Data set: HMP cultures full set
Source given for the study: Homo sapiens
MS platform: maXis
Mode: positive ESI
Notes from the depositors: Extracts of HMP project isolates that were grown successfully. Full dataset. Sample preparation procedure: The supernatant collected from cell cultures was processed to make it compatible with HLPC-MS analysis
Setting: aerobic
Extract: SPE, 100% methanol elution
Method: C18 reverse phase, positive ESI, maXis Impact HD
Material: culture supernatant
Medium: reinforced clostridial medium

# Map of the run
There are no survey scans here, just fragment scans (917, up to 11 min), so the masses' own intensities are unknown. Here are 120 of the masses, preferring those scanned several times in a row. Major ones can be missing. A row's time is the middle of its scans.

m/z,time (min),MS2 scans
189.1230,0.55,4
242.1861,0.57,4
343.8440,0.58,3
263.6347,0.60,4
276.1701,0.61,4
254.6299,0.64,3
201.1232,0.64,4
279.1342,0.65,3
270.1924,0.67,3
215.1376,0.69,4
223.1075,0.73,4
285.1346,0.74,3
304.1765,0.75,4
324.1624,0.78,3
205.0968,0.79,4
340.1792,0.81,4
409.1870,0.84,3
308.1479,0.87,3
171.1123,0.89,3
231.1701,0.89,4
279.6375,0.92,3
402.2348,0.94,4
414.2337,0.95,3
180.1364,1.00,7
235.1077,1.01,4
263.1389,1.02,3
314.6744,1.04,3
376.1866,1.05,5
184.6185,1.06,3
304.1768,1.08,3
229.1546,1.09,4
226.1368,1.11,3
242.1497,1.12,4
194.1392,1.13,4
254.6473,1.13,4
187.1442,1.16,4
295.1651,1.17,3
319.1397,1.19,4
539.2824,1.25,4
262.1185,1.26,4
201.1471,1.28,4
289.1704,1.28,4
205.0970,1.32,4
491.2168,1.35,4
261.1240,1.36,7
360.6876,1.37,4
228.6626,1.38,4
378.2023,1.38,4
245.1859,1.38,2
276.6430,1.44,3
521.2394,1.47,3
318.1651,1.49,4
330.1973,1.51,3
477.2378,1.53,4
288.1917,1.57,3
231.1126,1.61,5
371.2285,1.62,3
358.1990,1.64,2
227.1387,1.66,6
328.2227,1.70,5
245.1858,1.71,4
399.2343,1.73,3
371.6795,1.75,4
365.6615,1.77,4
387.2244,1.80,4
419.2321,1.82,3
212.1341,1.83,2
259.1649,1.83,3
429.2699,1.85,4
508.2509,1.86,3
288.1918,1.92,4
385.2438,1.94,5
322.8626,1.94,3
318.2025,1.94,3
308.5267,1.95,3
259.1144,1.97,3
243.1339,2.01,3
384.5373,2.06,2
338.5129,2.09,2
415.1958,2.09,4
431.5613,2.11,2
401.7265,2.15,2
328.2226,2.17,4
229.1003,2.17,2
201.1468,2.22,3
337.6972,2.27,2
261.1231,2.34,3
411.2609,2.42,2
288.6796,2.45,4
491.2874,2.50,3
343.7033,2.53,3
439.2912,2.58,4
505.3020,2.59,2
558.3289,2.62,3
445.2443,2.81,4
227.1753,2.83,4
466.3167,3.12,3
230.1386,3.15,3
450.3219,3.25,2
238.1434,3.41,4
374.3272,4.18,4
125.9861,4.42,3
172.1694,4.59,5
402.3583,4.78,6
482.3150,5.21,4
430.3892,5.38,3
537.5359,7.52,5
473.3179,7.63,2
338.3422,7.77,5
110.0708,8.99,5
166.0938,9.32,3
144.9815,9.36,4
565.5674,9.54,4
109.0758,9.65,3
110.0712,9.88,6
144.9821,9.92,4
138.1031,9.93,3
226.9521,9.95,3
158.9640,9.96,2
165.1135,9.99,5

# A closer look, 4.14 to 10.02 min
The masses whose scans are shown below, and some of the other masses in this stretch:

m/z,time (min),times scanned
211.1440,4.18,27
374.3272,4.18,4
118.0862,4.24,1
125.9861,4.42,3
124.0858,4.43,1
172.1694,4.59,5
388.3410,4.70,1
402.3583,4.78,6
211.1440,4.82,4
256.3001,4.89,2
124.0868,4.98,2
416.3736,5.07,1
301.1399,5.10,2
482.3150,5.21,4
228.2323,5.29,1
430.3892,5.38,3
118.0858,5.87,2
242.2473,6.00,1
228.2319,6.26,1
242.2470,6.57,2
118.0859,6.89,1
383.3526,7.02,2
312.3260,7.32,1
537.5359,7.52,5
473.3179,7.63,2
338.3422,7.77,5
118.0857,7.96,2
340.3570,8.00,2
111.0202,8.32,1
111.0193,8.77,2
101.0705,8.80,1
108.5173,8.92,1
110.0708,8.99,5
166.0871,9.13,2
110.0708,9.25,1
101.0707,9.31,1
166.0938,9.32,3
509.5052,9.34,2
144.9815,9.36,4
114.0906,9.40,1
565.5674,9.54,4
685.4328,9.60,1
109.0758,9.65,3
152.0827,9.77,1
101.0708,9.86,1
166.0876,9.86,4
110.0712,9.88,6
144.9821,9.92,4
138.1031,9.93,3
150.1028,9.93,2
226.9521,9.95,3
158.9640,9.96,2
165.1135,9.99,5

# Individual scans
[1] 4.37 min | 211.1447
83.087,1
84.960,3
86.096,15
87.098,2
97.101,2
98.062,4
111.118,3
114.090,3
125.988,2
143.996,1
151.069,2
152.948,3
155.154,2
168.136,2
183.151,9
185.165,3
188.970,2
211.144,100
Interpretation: Ion formula probably C11H19N2O2+.

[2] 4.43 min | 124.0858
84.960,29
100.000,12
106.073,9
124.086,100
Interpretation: Ion formula probably C6H10N3+. This scan alone may not settle the call.

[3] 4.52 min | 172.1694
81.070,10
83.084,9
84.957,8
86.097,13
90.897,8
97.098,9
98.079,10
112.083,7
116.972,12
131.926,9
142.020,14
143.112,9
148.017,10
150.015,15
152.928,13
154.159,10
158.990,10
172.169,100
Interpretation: Likely formula C10H21NO ([M+H]+, ion C10H22NO+).

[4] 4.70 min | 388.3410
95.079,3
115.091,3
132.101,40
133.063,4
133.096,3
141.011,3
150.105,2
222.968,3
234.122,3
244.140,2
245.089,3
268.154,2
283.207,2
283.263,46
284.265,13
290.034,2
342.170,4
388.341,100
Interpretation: Ion formula probably C22H46NO4+. This scan alone may not settle the call. Estimated probability 0.77.
Peak assignments:
  132.101 = C6H14NO2+
  133.063 = C9H9O+
  283.263 = C18H35O2+
  388.341 = precursor

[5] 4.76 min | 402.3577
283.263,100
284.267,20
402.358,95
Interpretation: [M]+ of C23H48NO4; probably 2-hexadecanoyloxyethyl-bis(2-hydroxyethyl)-methylazanium, CCCCCCCCCCCCCCCC(=O)OCC[N+](C)(CCO)CCO or a near isomer. Estimated probability 0.70.
Peak assignments:
  283.263 = C18H35O2+
  402.358 = precursor

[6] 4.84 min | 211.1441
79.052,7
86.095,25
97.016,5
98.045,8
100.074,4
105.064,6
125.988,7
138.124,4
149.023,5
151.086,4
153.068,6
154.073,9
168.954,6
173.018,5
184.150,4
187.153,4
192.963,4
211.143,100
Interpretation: Likely formula C11H18N2O2 ([M+H]+, ion C11H19N2O2+).

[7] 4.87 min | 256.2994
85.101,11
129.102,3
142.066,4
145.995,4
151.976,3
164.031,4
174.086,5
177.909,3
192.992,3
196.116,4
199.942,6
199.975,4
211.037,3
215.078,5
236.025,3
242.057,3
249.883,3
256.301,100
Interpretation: Ion formula probably C17H38N+.

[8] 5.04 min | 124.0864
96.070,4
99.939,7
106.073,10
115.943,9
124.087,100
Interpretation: Ion formula probably C6H10N3+.

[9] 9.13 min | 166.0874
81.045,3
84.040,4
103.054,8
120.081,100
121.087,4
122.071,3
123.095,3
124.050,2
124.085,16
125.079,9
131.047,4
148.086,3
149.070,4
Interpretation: Likely Phenylalanine, NC(Cc1ccccc1)C(=O)O (C9H11NO2, [M+H]+). Estimated probability 0.89. Likely class: Carboxylic acids and derivatives.
Peak assignments:
  103.054 = C8H7+
Candidates for C9H11NO2 [M+H]+, with the chance of each:
  Phenylalanine, NC(Cc1ccccc1)C(=O)O 0.89
  other 0.11

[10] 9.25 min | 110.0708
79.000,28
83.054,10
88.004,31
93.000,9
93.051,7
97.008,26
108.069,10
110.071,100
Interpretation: Likely formula C5H7N3 ([M+H]+, ion C5H8N3+).

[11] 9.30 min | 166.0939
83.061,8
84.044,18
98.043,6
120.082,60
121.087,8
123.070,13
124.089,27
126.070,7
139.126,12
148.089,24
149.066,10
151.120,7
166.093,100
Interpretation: Mass differences fit NH3 to 149.066. By mass alone: 84.044 C4H6NO+, 83.061 C4H7N2+.

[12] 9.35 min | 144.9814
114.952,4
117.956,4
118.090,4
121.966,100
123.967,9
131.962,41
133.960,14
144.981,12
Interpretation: Reads as inorganic or metal-containing ion. Estimated probability 0.80.

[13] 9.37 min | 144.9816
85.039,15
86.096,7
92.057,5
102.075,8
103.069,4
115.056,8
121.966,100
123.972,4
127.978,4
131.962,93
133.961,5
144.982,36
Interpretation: Reads as inorganic or metal-containing ion. Estimated probability 0.80.

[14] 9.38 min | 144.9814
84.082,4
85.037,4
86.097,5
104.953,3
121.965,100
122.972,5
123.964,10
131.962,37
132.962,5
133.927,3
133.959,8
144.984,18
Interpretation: Reads as inorganic or metal-containing ion. Estimated probability 0.80.

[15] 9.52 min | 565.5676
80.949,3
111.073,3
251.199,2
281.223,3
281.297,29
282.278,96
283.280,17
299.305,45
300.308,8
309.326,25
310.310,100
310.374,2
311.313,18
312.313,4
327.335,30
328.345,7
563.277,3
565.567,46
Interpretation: [M+H]+ of C36H72N2O2; probably N-[2-(hexadecanoylamino)ethyl]octadecanamide, CCCCCCCCCCCCCCCCCC(=O)NCCNC(=O)CCCCCCCCCCCCCCC or a near isomer. Estimated probability 0.72. Likely class: Fatty Acyls.
Peak assignments:
  282.278 = C18H36NO+
  299.305 = C18H39N2O+
  309.326 = C20H41N2+
  310.310 = C20H40NO+
  327.335 = C20H43N2O+
  565.567 = precursor

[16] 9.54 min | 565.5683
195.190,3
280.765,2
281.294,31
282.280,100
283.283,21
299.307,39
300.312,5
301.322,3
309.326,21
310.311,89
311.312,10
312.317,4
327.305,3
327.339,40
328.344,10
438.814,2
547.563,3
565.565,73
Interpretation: [M+H]+ of C36H72N2O2; probably N-[2-(hexadecanoylamino)ethyl]octadecanamide, CCCCCCCCCCCCCCCCCC(=O)NCCNC(=O)CCCCCCCCCCCCCCC or a near isomer. Estimated probability 0.72.
Peak assignments:
  281.294 = C18H37N2+
  282.280 = C18H36NO+
  299.307 = C18H39N2O+
  309.326 = C20H41N2+
  310.311 = C20H40NO+
  565.565 = precursor

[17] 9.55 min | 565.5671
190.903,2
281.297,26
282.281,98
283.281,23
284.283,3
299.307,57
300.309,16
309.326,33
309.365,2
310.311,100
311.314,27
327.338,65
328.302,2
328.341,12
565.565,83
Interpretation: Ion formula C36H73N2O2+; adduct and structure open. This scan alone may not settle the call.

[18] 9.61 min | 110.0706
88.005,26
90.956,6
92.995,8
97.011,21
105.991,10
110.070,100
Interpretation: Ion formula probably C5H8N3+.

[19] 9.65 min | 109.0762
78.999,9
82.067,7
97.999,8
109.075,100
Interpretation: Likely formula C6H8N2 ([M+H]+, ion C6H9N2+).

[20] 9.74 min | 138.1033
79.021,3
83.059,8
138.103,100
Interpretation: Ion formula probably C7H12N3+. This scan alone may not settle the call. Estimated probability 0.68.
Peak assignments:
  83.059 = C4H7N2+
  138.103 = precursor

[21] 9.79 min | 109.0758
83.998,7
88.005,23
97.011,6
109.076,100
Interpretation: Ion formula C6H9N2+; adduct and structure open. This scan alone may not settle the call.

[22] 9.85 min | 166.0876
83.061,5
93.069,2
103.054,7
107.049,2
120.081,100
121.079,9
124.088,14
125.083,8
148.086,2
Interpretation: Ion formula probably C9H12NO2+. This scan alone may not settle the call. Estimated probability 0.82.
Peak assignments:
  103.054 = C8H7+

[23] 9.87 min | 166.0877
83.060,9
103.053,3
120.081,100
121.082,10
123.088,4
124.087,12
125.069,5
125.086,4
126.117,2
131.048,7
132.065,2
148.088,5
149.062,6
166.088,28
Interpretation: Unassigned.

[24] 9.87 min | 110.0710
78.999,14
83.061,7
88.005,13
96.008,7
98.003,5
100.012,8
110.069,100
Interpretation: Ion formula C5H8N3+; adduct and structure open. This scan alone may not settle the call.

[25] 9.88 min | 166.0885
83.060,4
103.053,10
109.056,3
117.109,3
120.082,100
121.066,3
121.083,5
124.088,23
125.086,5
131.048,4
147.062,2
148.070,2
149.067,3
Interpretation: Ion formula probably C6H16NO2S+. This scan alone may not settle the call.

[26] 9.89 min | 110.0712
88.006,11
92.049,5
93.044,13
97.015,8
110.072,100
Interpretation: Likely formula C5H7N3 ([M+H]+, ion C5H8N3+).

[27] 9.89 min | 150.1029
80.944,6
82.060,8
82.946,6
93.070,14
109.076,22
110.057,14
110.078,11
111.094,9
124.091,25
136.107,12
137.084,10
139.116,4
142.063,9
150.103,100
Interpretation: Ion formula probably C8H12N3+. This scan alone may not settle the call.

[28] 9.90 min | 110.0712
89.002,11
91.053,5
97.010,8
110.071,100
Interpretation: Likely formula C5H7N3 ([M+H]+, ion C5H8N3+).

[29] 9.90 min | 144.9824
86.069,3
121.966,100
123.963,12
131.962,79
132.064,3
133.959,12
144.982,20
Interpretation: Reads as inorganic or metal-containing ion. Estimated probability 0.80.

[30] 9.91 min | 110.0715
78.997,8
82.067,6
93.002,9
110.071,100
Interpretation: Likely formula C5H7N3 ([M+H]+, ion C5H8N3+).

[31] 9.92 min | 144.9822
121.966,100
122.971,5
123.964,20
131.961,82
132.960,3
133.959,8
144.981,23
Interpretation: Reads as inorganic or metal-containing ion. Estimated probability 0.80.

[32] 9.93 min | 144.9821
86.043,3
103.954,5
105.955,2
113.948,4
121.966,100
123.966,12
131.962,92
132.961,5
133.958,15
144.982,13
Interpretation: Reads as inorganic or metal-containing ion. Estimated probability 0.80.

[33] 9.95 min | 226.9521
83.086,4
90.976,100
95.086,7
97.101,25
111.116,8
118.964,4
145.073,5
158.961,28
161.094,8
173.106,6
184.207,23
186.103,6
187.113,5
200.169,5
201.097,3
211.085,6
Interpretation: Reads as salt cluster ion. Estimated probability 0.97.

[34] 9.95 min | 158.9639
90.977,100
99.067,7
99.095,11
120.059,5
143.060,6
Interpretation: Reads as salt cluster ion. This scan alone may not settle the call. Estimated probability 0.95.

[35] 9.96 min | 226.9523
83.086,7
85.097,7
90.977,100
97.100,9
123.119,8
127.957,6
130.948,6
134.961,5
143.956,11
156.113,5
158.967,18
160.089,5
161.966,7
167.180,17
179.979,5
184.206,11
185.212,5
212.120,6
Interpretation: Reads as salt cluster ion. Estimated probability 0.97.

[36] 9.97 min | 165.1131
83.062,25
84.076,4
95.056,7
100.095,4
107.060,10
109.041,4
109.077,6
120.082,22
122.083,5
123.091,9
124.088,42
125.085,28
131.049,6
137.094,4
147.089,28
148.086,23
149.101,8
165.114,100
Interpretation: Ion formula probably C8H13N4+.

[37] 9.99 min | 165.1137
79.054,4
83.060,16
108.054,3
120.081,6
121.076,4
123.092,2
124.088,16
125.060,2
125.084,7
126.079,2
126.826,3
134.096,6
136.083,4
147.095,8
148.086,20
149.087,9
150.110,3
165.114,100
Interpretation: Ion formula probably C8H13N4+.

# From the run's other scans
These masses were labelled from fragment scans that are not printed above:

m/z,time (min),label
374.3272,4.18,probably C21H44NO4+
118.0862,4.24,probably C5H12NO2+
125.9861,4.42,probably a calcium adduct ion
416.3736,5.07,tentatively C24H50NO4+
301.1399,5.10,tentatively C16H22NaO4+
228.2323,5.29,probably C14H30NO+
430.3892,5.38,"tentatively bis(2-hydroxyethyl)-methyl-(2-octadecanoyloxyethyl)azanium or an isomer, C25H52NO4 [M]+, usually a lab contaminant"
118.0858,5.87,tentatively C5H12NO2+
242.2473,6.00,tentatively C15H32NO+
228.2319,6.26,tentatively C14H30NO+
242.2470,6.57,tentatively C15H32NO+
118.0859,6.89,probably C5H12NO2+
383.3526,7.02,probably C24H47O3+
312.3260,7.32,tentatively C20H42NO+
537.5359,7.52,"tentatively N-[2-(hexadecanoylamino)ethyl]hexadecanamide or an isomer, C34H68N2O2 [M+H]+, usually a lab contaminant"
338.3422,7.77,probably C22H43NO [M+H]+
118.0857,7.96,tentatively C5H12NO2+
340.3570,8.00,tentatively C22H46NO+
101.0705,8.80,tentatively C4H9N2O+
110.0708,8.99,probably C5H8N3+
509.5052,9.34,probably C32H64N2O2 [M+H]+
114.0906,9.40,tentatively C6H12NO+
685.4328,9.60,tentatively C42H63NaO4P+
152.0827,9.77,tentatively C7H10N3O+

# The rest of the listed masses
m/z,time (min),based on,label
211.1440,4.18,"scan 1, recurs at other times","tentatively C11H19N2O2+ (perhaps background, or a peak's tail)"
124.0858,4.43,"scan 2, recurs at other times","tentatively C6H10N3+ (perhaps background, or a peak's tail)"
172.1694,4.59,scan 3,probably C10H21NO [M+H]+
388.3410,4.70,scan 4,tentatively C22H46NO4+
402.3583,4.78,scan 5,"likely 2-hexadecanoyloxyethyl-bis(2-hydroxyethyl)-methylazanium or an isomer, C23H48NO4 [M]+, usually a lab contaminant"
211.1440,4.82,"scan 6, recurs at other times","probably C11H18N2O2 [M+H]+ (perhaps background, or a peak's tail)"
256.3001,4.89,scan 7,tentatively C17H38N+
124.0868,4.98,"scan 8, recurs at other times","tentatively C6H10N3+ (perhaps background, or a peak's tail)"
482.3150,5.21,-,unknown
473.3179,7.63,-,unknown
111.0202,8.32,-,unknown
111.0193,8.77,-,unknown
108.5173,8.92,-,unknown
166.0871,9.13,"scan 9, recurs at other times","likely Phenylalanine, C9H11NO2 [M+H]+ (perhaps background, or a peak's tail)"
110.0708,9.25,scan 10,probably C5H7N3 [M+H]+
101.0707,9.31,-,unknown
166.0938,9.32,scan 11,unknown
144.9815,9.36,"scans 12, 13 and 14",probably an inorganic or metal-containing ion
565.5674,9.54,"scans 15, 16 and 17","likely N-[2-(hexadecanoylamino)ethyl]octadecanamide or an isomer, C36H72N2O2 [M+H]+, usually a lab contaminant"
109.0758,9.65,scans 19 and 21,probably C6H8N2 [M+H]+
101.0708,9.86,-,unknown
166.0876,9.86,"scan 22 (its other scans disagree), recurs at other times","tentatively C9H12NO2+ (perhaps background, or a peak's tail)"
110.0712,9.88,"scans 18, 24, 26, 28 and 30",probably C5H7N3 [M+H]+
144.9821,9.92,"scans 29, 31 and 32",probably an inorganic or metal-containing ion
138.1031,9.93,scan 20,tentatively C7H12N3+
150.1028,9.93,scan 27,tentatively C8H12N3+
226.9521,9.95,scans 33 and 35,probably a salt cluster ion
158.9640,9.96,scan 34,probably a salt cluster ion
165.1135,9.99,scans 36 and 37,tentatively C8H13N4+